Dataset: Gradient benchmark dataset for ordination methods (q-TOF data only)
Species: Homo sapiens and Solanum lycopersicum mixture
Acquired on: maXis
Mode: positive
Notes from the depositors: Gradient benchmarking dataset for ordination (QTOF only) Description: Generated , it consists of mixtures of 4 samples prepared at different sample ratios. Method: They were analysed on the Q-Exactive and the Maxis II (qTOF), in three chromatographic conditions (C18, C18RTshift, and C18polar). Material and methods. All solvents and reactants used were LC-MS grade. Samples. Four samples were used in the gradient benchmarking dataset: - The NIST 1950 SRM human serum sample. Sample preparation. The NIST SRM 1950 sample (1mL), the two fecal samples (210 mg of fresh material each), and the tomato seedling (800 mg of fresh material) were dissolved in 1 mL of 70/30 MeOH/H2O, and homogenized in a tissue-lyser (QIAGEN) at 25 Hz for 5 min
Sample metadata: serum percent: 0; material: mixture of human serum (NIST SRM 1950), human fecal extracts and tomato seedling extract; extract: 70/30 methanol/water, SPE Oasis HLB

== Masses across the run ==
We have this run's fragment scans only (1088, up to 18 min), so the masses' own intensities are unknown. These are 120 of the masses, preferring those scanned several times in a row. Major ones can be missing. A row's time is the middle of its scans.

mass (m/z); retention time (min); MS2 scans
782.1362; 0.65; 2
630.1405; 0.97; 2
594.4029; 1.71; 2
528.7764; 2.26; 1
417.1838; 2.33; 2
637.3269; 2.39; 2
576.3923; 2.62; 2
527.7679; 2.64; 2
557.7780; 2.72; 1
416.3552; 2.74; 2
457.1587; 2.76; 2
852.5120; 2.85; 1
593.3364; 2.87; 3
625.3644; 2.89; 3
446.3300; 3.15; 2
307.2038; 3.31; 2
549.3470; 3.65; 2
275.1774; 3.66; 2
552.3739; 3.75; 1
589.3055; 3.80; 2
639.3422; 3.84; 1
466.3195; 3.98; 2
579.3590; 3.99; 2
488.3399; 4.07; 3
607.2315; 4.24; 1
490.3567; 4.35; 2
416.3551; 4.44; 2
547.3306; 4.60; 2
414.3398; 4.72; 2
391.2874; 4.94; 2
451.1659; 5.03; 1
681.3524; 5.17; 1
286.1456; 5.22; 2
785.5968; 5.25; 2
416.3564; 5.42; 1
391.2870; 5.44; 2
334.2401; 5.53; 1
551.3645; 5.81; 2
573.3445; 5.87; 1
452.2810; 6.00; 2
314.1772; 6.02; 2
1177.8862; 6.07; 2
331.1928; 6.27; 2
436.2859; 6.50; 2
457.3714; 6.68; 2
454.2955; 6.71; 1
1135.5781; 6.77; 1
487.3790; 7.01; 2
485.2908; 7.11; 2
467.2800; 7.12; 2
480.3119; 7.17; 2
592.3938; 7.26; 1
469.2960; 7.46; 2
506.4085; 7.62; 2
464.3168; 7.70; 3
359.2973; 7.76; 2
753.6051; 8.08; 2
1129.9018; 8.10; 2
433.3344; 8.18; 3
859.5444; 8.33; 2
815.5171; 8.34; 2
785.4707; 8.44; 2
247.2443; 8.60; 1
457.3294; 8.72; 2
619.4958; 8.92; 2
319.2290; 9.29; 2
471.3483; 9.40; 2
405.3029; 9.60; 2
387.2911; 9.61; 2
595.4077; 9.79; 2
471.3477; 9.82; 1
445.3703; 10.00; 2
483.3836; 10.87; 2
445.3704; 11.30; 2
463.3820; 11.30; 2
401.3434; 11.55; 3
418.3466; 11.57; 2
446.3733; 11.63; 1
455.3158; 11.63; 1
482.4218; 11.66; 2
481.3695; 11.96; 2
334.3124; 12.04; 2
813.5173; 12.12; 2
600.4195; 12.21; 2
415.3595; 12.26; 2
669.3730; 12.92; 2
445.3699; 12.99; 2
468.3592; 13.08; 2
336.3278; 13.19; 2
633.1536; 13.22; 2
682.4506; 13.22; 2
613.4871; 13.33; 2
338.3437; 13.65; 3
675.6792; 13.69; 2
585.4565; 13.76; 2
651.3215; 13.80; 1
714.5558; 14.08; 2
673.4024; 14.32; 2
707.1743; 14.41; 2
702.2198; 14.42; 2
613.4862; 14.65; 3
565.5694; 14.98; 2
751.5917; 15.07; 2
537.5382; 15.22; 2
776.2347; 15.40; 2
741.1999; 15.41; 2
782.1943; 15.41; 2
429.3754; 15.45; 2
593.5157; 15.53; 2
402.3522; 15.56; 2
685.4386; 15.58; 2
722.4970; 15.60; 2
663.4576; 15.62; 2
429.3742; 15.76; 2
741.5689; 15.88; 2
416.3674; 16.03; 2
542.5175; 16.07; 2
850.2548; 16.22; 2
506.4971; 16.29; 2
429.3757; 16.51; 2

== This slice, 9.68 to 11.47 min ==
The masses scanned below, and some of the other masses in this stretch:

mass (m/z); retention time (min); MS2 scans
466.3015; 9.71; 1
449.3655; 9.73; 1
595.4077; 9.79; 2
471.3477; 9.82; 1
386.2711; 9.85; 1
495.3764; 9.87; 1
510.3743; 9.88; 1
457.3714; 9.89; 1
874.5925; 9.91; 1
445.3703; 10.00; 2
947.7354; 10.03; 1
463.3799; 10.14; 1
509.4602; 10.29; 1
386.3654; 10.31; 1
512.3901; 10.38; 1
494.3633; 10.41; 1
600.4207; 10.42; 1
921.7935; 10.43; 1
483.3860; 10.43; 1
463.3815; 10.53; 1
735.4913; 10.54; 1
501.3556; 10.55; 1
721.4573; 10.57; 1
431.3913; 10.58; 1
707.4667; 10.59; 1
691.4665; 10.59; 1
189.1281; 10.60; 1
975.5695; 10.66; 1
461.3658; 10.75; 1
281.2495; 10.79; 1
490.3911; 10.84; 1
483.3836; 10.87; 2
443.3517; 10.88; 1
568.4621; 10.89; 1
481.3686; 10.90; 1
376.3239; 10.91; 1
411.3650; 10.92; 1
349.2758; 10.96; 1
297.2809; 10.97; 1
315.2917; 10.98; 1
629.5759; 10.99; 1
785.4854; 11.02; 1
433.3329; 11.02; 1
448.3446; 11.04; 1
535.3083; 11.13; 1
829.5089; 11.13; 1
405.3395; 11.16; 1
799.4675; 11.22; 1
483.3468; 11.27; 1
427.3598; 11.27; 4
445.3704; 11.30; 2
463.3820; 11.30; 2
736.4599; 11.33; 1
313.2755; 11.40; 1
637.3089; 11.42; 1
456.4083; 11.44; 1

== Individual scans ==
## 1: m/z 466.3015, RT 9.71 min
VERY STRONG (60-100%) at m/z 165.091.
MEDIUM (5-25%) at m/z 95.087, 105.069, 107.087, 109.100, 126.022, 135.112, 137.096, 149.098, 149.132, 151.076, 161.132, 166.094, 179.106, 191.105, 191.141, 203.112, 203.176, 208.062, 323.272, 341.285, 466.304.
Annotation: [M+H-H2O]+ of C26H45NO5S; a weak lead is Taurolithocholic acid, CC(CCC(=O)NCCS(=O)(=O)O)C1CCC2C3CCC4CC(O)CCC4(C)C3CCC12C or something close to it.
Chance of each structure for C26H45NO5S [M+H-H2O]+: Taurolithocholic acid, CC(CCC(=O)NCCS(=O)(=O)O)C1CCC2C3CCC4CC(O)CCC4(C)C3CCC12C: 0.36; CC(CCC(=O)NCCS(=O)(=O)O)C1CCC2C3C(O)CC4CCCCC4(C)C3CCC12C: 0.03; not listed: 0.61
Peaks: 105.069: C8H9+; 126.022: C2H8NO3S+; 137.096: C9H13O+; 149.132: C11H17+; 151.076: C9H11O2+; 161.132: C12H17+; 165.091: C10H13O2+; 179.106: C11H15O2+; 323.272: C24H35+; 341.285: C24H37O+ (C2H7NO3S lost); 466.304: C26H44NO4S+ precursor

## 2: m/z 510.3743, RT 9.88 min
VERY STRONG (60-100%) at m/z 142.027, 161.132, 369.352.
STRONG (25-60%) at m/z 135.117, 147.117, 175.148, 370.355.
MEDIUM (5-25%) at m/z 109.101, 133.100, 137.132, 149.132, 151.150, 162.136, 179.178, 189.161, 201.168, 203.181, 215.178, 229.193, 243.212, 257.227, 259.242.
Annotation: Ion formula C29H53NO4P+; adduct and structure open. Likely class: Steroids and steroid derivatives.
Peaks: 109.101: C8H13+; 133.100: C10H13+; 135.117: C10H15+; 137.132: C10H17+; 147.117: C11H15+; 149.132: C11H17+; 161.132: C12H17+; 175.148: C13H19+; 243.212: C18H27+; 257.227: C19H29+; 259.242: C19H31+; 369.352: C27H45+ (C2H8NO4P lost)

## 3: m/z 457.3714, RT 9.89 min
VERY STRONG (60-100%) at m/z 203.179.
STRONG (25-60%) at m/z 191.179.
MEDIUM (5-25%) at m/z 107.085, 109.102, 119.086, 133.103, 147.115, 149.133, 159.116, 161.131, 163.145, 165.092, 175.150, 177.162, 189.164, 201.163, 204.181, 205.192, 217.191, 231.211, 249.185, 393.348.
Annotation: Ion formula C30H49O3+; adduct and structure open. Another ion of the same compound would help confirm this.
Peaks: 109.102: C8H13+; 119.086: C9H11+; 149.133: C11H17+; 165.092: C10H13O2+; 189.164: C14H21+; 191.179: C14H23+; 203.179: C15H23+; 231.211: C17H27+; 249.185: C16H25O2+

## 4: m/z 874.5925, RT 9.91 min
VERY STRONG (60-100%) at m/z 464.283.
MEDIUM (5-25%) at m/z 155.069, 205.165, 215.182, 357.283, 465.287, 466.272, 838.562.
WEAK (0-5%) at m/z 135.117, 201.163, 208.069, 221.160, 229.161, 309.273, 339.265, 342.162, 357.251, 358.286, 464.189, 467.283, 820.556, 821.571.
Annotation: C50H84NO9S+; most likely C50H83NO9S as [M+H]+. No structure assigned.
Chance of each structure for C50H83NO9S [M+H]+: CC(CCC(=O)OC1CCC2(C)C(C1)CC(O)C1C2CCC2(C)C(C(C)CCC(=O)NCCS(=O)(=O)O)CCC12)C1CCC2C3C(O)CC4CC(O)CCC4(C)C3CCC12C: 0.22; CC(CCC(=O)OC1CC2CC(O)CCC2(C)C2CCC3(C)C(C(C)CCC(=O)NCCS(=O)(=O)O)CCC3C12)C1CCC2C3C(O)CC4CC(O)CCC4(C)C3CCC12C: 0.12; CC(CCC(=O)OC1CCC2(C)C(CCC3C2CC(O)C2(C)C(C(C)CCC(=O)NCCS(=O)(=O)O)CCC32)C1)C1CCC2C3C(O)CC4CC(O)CCC4(C)C3CCC12C: 0.08; not listed: 0.58
Peaks: 135.117: C10H15+; 201.163: C15H21+; 215.182: C13H27S+; 357.283: C21H41O2S+; 464.283: C26H42NO4S+; 467.283: C26H43O5S+; 820.556: C50H78NO6S+ (3 H2O lost); 838.562: C50H80NO7S+ (2 H2O lost)

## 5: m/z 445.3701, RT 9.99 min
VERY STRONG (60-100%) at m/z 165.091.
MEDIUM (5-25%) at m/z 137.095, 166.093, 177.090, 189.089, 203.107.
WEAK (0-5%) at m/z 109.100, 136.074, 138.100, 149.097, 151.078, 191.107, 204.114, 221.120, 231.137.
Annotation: C29H49O3+; most likely C29H48O3 as [M+H]+. No structure assigned. This scan alone may not settle the call.
Chance of each structure for C29H48O3 [M+H]+: Cc1c(C)c2c(c(C)c1O)CCC(C)(CCCC(C)CCCC(C)CCCC(C)C=O)O2 (in silico): 0.08; Cc1c(C)c2c(c(C)c1O)CCC(C)(CCCC(C)CCCC(C)CCCC1(C)CO1)O2 (in silico): 0.04; Cc1c(C)c2c(c(C)c1O)CC(=O)C(C)(CCCC(C)CCCC(C)CCCC(C)C)O2: 0.03; not listed: 0.85
Peaks: 137.095: C9H13O+; 165.091: C10H13O2+; 203.107: C13H15O2+; 231.137: C15H19O2+

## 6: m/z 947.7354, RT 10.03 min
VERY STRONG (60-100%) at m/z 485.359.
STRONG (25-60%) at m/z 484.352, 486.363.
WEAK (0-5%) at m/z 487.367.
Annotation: Best ion formula, uncertain: C58H100NaO8+. Another ion of the same compound would help confirm this.
Peaks: 484.352: C29H49NaO4+•; 485.359: C29H50NaO4+

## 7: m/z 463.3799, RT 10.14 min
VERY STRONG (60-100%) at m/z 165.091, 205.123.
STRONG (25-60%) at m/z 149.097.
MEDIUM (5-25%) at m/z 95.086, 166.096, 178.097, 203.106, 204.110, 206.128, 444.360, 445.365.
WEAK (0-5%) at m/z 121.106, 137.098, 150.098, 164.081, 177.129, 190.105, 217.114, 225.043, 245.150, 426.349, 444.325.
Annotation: Best ion formula, uncertain: C29H51O4+. Likely class: Prenol lipids.
Chance of each structure for C29H50O4 [M+H]+: Cc1c(C)c2c(c(C)c1O)CCC(C)(CCCC(C)CCCC(C)(O)CCCC(C)(C)O)O2: 0.14; Cc1c(C)c2c(c(C)c1O)CC(OO)C(C)(CCCC(C)CCCC(C)CCCC(C)C)O2: 0.06; CC1=C(C)C(=O)C(CCC(C)(O)CCCC(C)CCCC(C)CCCC(C)CO)=C(C)C1=O: 0.05; CC1=C(C)C(=O)C(CCC(C)(O)CCCC(C)CCCC(C)CCCC(C)(C)O)=C(C)C1=O: 0.04; Cc1c(C)c2c(c(C)c1O)CCC(C)(CCCC(C)CC(O)CC(C)CCCC(C)(C)O)O2: 0.04; not listed: 0.67
Peaks: 95.086: C7H11+; 165.091: C10H13O2+; 203.106: C13H15O2+; 205.123: C13H17O2+

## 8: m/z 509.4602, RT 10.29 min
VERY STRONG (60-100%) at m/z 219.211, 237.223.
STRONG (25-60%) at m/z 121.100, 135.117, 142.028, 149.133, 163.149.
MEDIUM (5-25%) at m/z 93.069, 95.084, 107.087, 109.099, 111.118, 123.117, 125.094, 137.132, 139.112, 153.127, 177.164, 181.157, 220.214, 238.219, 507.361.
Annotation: Ion formula C32H61O4+; adduct and structure open.
Peaks: 93.069: C7H9+; 107.087: C8H11+; 111.118: C8H15+; 123.117: C9H15+; 135.117: C10H15+; 137.132: C10H17+; 139.112: C9H15O+; 149.133: C11H17+; 153.127: C10H17O+; 163.149: C12H19+; 177.164: C13H21+; 219.211: C16H27+

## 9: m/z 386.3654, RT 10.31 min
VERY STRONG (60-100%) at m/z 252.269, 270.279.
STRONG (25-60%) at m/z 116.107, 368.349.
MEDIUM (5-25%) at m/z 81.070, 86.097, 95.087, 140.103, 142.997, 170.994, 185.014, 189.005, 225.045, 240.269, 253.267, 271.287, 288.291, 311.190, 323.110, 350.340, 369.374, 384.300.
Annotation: Probably Cer 23:0;O2, C23H47NO3, as [M+H]+.
Peaks: 81.070: C6H9+; 86.097: C5H12N+; 116.107: C6H14NO+; 240.269: C16H34N+ (C7H14O3 lost); 252.269: C17H34N+ (C6H14O3 lost); 270.279: C17H36NO+ (C6H12O2 lost); 288.291: C17H38NO2+ (C6H10O lost); 350.340: C23H44NO+ (2 H2O lost)

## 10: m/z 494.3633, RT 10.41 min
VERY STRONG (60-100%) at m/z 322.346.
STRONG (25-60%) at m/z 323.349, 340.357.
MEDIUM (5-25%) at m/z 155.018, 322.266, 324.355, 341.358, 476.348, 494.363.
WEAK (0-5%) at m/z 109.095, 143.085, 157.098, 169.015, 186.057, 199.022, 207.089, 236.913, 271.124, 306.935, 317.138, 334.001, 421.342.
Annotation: [M+H]+ of LPE O-20:1, C25H52NO6P.
Peaks: 143.085: C11H11+; 322.346: C22H44N+ (C3H9O6P lost); 340.357: C22H46NO+ (C3H7O5P lost); 476.348: C25H51NO5P+ (H2O lost); 494.363: C25H53NO6P+ precursor

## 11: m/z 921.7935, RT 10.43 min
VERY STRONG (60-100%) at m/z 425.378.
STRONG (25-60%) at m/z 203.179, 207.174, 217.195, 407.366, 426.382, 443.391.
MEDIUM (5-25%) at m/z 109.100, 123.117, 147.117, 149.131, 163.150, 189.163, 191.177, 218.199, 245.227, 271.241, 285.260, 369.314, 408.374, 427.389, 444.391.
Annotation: Ion formula C60H105O6+; adduct and structure open.
Peaks: 123.117: C9H15+; 147.117: C11H15+; 189.163: C14H21+; 203.179: C15H23+; 207.174: C14H23O+; 217.195: C16H25+; 245.227: C18H29+; 369.314: C26H41O+; 407.366: C30H47+; 425.378: C30H49O+

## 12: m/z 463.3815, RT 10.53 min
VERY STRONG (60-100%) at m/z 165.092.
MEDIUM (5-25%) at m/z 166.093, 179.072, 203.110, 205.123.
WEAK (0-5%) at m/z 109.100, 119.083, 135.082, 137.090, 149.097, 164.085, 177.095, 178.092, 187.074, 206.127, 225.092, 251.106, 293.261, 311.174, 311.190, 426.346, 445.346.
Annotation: Best ion formula, uncertain: C29H51O4+. Another ion of the same compound would help confirm this.
Peaks: 165.092: C10H13O2+; 205.123: C13H17O2+

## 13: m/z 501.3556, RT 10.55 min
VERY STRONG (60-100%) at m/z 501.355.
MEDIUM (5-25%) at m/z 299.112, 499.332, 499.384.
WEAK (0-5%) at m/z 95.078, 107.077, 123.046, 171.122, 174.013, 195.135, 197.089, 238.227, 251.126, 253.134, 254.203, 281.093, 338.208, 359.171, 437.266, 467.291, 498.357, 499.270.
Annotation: Best ion formula, uncertain: C29H50NaO5+. This scan alone may not settle the call.

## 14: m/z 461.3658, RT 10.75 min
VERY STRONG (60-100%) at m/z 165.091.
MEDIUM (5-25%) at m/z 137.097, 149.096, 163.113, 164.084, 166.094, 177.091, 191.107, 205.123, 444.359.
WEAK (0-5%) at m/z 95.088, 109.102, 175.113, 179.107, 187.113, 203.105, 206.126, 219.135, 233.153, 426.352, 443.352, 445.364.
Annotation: Ion formula C29H49O4+; adduct and structure open.
Peaks: 137.097: C9H13O+; 149.096: C10H13O+; 163.113: C11H15O+; 165.091: C10H13O2+; 177.091: C11H13O2+; 191.107: C12H15O2+; 205.123: C13H17O2+

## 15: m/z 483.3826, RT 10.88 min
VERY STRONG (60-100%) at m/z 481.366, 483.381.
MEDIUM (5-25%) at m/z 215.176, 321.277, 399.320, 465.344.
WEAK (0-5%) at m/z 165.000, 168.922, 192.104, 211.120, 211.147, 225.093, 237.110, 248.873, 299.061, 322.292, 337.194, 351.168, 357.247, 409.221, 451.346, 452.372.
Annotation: Candidate ion formulas, none certain: C27H51N2O5+, score 0.15. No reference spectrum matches.

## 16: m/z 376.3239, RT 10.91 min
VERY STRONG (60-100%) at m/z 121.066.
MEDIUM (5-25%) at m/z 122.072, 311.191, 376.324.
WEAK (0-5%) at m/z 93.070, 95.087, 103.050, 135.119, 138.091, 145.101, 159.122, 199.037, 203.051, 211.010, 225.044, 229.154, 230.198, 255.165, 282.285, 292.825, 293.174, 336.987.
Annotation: Ion formula C24H42NO2+; adduct and structure open.
Peaks: 121.066: C8H9O+; 138.091: C8H12NO+; 376.324: C24H42NO2+ precursor

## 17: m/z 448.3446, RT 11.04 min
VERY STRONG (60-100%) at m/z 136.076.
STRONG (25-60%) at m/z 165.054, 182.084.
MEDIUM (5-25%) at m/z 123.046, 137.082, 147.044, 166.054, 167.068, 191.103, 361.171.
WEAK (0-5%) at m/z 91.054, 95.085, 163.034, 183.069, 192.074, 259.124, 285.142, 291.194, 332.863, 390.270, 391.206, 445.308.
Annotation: Ion formula C27H46NO4+; adduct and structure open. This scan alone may not settle the call.
Peaks: 91.054: C7H7+; 95.085: C7H11+; 136.076: C8H10NO+; 147.044: C9H7O2+; 165.054: C9H9O3+

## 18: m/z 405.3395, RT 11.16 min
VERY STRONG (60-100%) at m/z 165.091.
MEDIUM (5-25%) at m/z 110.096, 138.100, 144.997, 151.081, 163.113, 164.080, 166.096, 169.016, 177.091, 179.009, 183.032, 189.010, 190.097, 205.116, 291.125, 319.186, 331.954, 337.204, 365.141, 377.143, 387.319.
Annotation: By mass alone: 163.113 C11H15O+, 110.096 C7H12N+. Candidate ion formulas, none certain: C26H45O3+, score 0.21. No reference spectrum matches.

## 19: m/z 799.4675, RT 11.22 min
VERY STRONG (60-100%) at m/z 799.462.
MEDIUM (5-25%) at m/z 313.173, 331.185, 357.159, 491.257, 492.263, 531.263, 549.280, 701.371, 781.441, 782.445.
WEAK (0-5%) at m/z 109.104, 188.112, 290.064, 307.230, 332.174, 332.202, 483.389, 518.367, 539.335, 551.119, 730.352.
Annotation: Ion formula C43H68NaO12+; adduct and structure open. This scan alone may not settle the call.

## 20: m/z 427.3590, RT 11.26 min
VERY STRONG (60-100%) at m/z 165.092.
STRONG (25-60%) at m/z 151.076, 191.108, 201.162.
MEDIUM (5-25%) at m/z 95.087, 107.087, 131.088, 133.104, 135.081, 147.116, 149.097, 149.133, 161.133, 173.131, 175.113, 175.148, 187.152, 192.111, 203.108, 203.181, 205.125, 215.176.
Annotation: Best ion formula, uncertain: C29H47O2+.

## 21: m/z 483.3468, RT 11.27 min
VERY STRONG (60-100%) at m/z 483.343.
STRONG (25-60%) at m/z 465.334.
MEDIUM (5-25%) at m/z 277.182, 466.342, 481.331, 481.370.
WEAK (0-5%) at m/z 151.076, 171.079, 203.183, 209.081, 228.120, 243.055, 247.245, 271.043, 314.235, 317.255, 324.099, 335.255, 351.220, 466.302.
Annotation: C29H48NaO4+; most likely C29H48O4 as [M+Na]+. No structure assigned. Another ion of the same compound would help confirm this.
Peaks: 151.076: C9H11O2+; 171.079: C10H12NaO+; 209.081: C11H13O4+; 335.255: C19H36NaO3+ (C10H12O lost); 465.334: C29H46NaO3+ (H2O lost); 466.342: C29H47NaO3+•; 483.343: C29H48NaO4+ precursor

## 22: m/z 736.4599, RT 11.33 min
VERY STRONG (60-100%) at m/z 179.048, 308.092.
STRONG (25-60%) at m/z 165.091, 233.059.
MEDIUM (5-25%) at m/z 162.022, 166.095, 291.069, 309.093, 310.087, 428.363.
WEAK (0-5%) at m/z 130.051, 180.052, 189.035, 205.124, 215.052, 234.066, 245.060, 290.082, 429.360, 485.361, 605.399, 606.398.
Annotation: C39H66N3O8S+; most likely C39H65N3O8S as [M+H]+. No structure assigned.
Peaks: 162.022: C5H8NO3S+; 165.091: C10H13O2+; 291.069: C15H15O4S+; 310.087: C21H12NO2+; 428.363: C27H46N3O+; 605.399: C34H57N2O5S+ (C5H9NO3 lost)

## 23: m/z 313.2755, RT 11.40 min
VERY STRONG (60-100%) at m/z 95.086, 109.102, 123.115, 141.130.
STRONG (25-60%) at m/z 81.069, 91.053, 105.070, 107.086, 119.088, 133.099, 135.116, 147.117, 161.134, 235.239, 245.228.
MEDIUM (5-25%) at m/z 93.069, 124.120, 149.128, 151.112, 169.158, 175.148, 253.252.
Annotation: C19H37O3+; most likely C19H36O3 as [M+H]+. No structure assigned.

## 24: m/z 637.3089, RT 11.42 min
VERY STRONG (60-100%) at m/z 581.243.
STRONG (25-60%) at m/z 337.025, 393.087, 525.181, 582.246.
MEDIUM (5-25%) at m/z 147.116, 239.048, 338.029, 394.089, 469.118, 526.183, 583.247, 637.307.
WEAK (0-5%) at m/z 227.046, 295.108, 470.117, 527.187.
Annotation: Best ion formula, uncertain: C33H51O8P2+.
Chance of each structure for C33H50O8P2 [M+H]+: CC(C)(C)c1ccc(OP2(=O)OCC3(CO2)COP(=O)(Oc2ccc(C(C)(C)C)cc2C(C)(C)C)OC3)c(C(C)(C)C)c1: 0.47; not listed: 0.53
Peaks: 147.116: C11H15+; 393.087: C15H23O8P2+; 469.118: C21H27O8P2+ (C12H24 lost); 525.181: C25H35O8P2+ (C8H16 lost); 581.243: C29H43O8P2+ (C4H8 lost); 637.307: C33H51O8P2+ precursor

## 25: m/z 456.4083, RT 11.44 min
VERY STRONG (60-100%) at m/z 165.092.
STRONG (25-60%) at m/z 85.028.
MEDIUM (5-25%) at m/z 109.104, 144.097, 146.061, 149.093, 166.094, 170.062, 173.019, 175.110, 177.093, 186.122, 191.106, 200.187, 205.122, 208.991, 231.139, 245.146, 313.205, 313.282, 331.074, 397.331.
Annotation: Best ion formula, uncertain: C27H54NO4+. Likely class: Fatty Acyls.
Peaks: 85.028: C4H5O2+; 165.092: C10H13O2+; 191.106: C12H15O2+; 205.122: C13H17O2+; 397.331: C24H45O4+ (C3H9N lost)

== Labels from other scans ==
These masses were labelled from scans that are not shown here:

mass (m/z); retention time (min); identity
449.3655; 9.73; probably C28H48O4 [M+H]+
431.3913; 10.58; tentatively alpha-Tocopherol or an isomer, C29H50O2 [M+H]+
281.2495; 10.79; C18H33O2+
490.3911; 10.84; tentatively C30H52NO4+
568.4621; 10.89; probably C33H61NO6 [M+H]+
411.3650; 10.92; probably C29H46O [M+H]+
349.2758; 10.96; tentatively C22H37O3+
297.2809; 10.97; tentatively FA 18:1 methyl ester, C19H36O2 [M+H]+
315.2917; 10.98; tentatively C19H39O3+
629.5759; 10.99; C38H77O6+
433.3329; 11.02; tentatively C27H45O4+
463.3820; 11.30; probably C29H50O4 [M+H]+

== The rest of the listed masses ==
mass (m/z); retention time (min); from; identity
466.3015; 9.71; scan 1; tentatively Taurolithocholic acid or an isomer, C26H45NO5S [M+H-H2O]+
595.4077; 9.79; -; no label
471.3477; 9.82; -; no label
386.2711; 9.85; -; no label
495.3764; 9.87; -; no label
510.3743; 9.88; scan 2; C29H53NO4P+
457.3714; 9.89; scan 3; probably C30H49O3+
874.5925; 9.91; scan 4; probably C50H83NO9S [M+H]+
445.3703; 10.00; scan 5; probably C29H48O3 [M+H]+
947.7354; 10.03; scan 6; tentatively C58H100NaO8+
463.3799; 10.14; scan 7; tentatively C29H51O4+
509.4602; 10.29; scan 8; C32H61O4+
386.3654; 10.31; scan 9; likely Cer 23:0;O2, C23H47NO3 [M+H]+
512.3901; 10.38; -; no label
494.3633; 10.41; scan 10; LPE O-20:1, C25H52NO6P [M+H]+
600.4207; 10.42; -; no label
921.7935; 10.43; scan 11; C60H105O6+
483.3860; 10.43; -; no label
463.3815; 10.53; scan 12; tentatively C29H51O4+
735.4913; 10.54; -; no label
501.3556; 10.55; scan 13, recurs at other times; tentatively C29H50NaO5+ (perhaps background, or a peak's tail)
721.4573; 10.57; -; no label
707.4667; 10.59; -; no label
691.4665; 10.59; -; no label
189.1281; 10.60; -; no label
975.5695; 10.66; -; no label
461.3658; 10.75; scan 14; C29H49O4+
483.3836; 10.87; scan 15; no label
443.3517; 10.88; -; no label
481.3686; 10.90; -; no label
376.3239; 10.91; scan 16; C24H42NO2+
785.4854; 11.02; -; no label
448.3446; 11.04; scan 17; probably C27H46NO4+
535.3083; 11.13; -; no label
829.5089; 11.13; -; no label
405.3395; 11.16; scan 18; no label
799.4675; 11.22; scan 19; probably C43H68NaO12+
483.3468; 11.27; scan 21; probably C29H48O4 [M+Na]+
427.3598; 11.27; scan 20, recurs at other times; tentatively C29H47O2+ (perhaps background, or a peak's tail)
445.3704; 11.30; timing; probably [M+H-H2O]+ of the molecule that gives 463.3820 (C29H50O4)
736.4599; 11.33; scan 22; probably C39H65N3O8S [M+H]+
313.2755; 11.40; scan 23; probably C19H36O3 [M+H]+
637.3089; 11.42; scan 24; tentatively C33H51O8P2+
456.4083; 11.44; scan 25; tentatively C27H54NO4+

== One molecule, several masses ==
- At 11.30 min, 2 masses probably come from one molecule, C29H50O4: 463.3820 [M+H]+ and 445.3704 [M+H-H2O]+.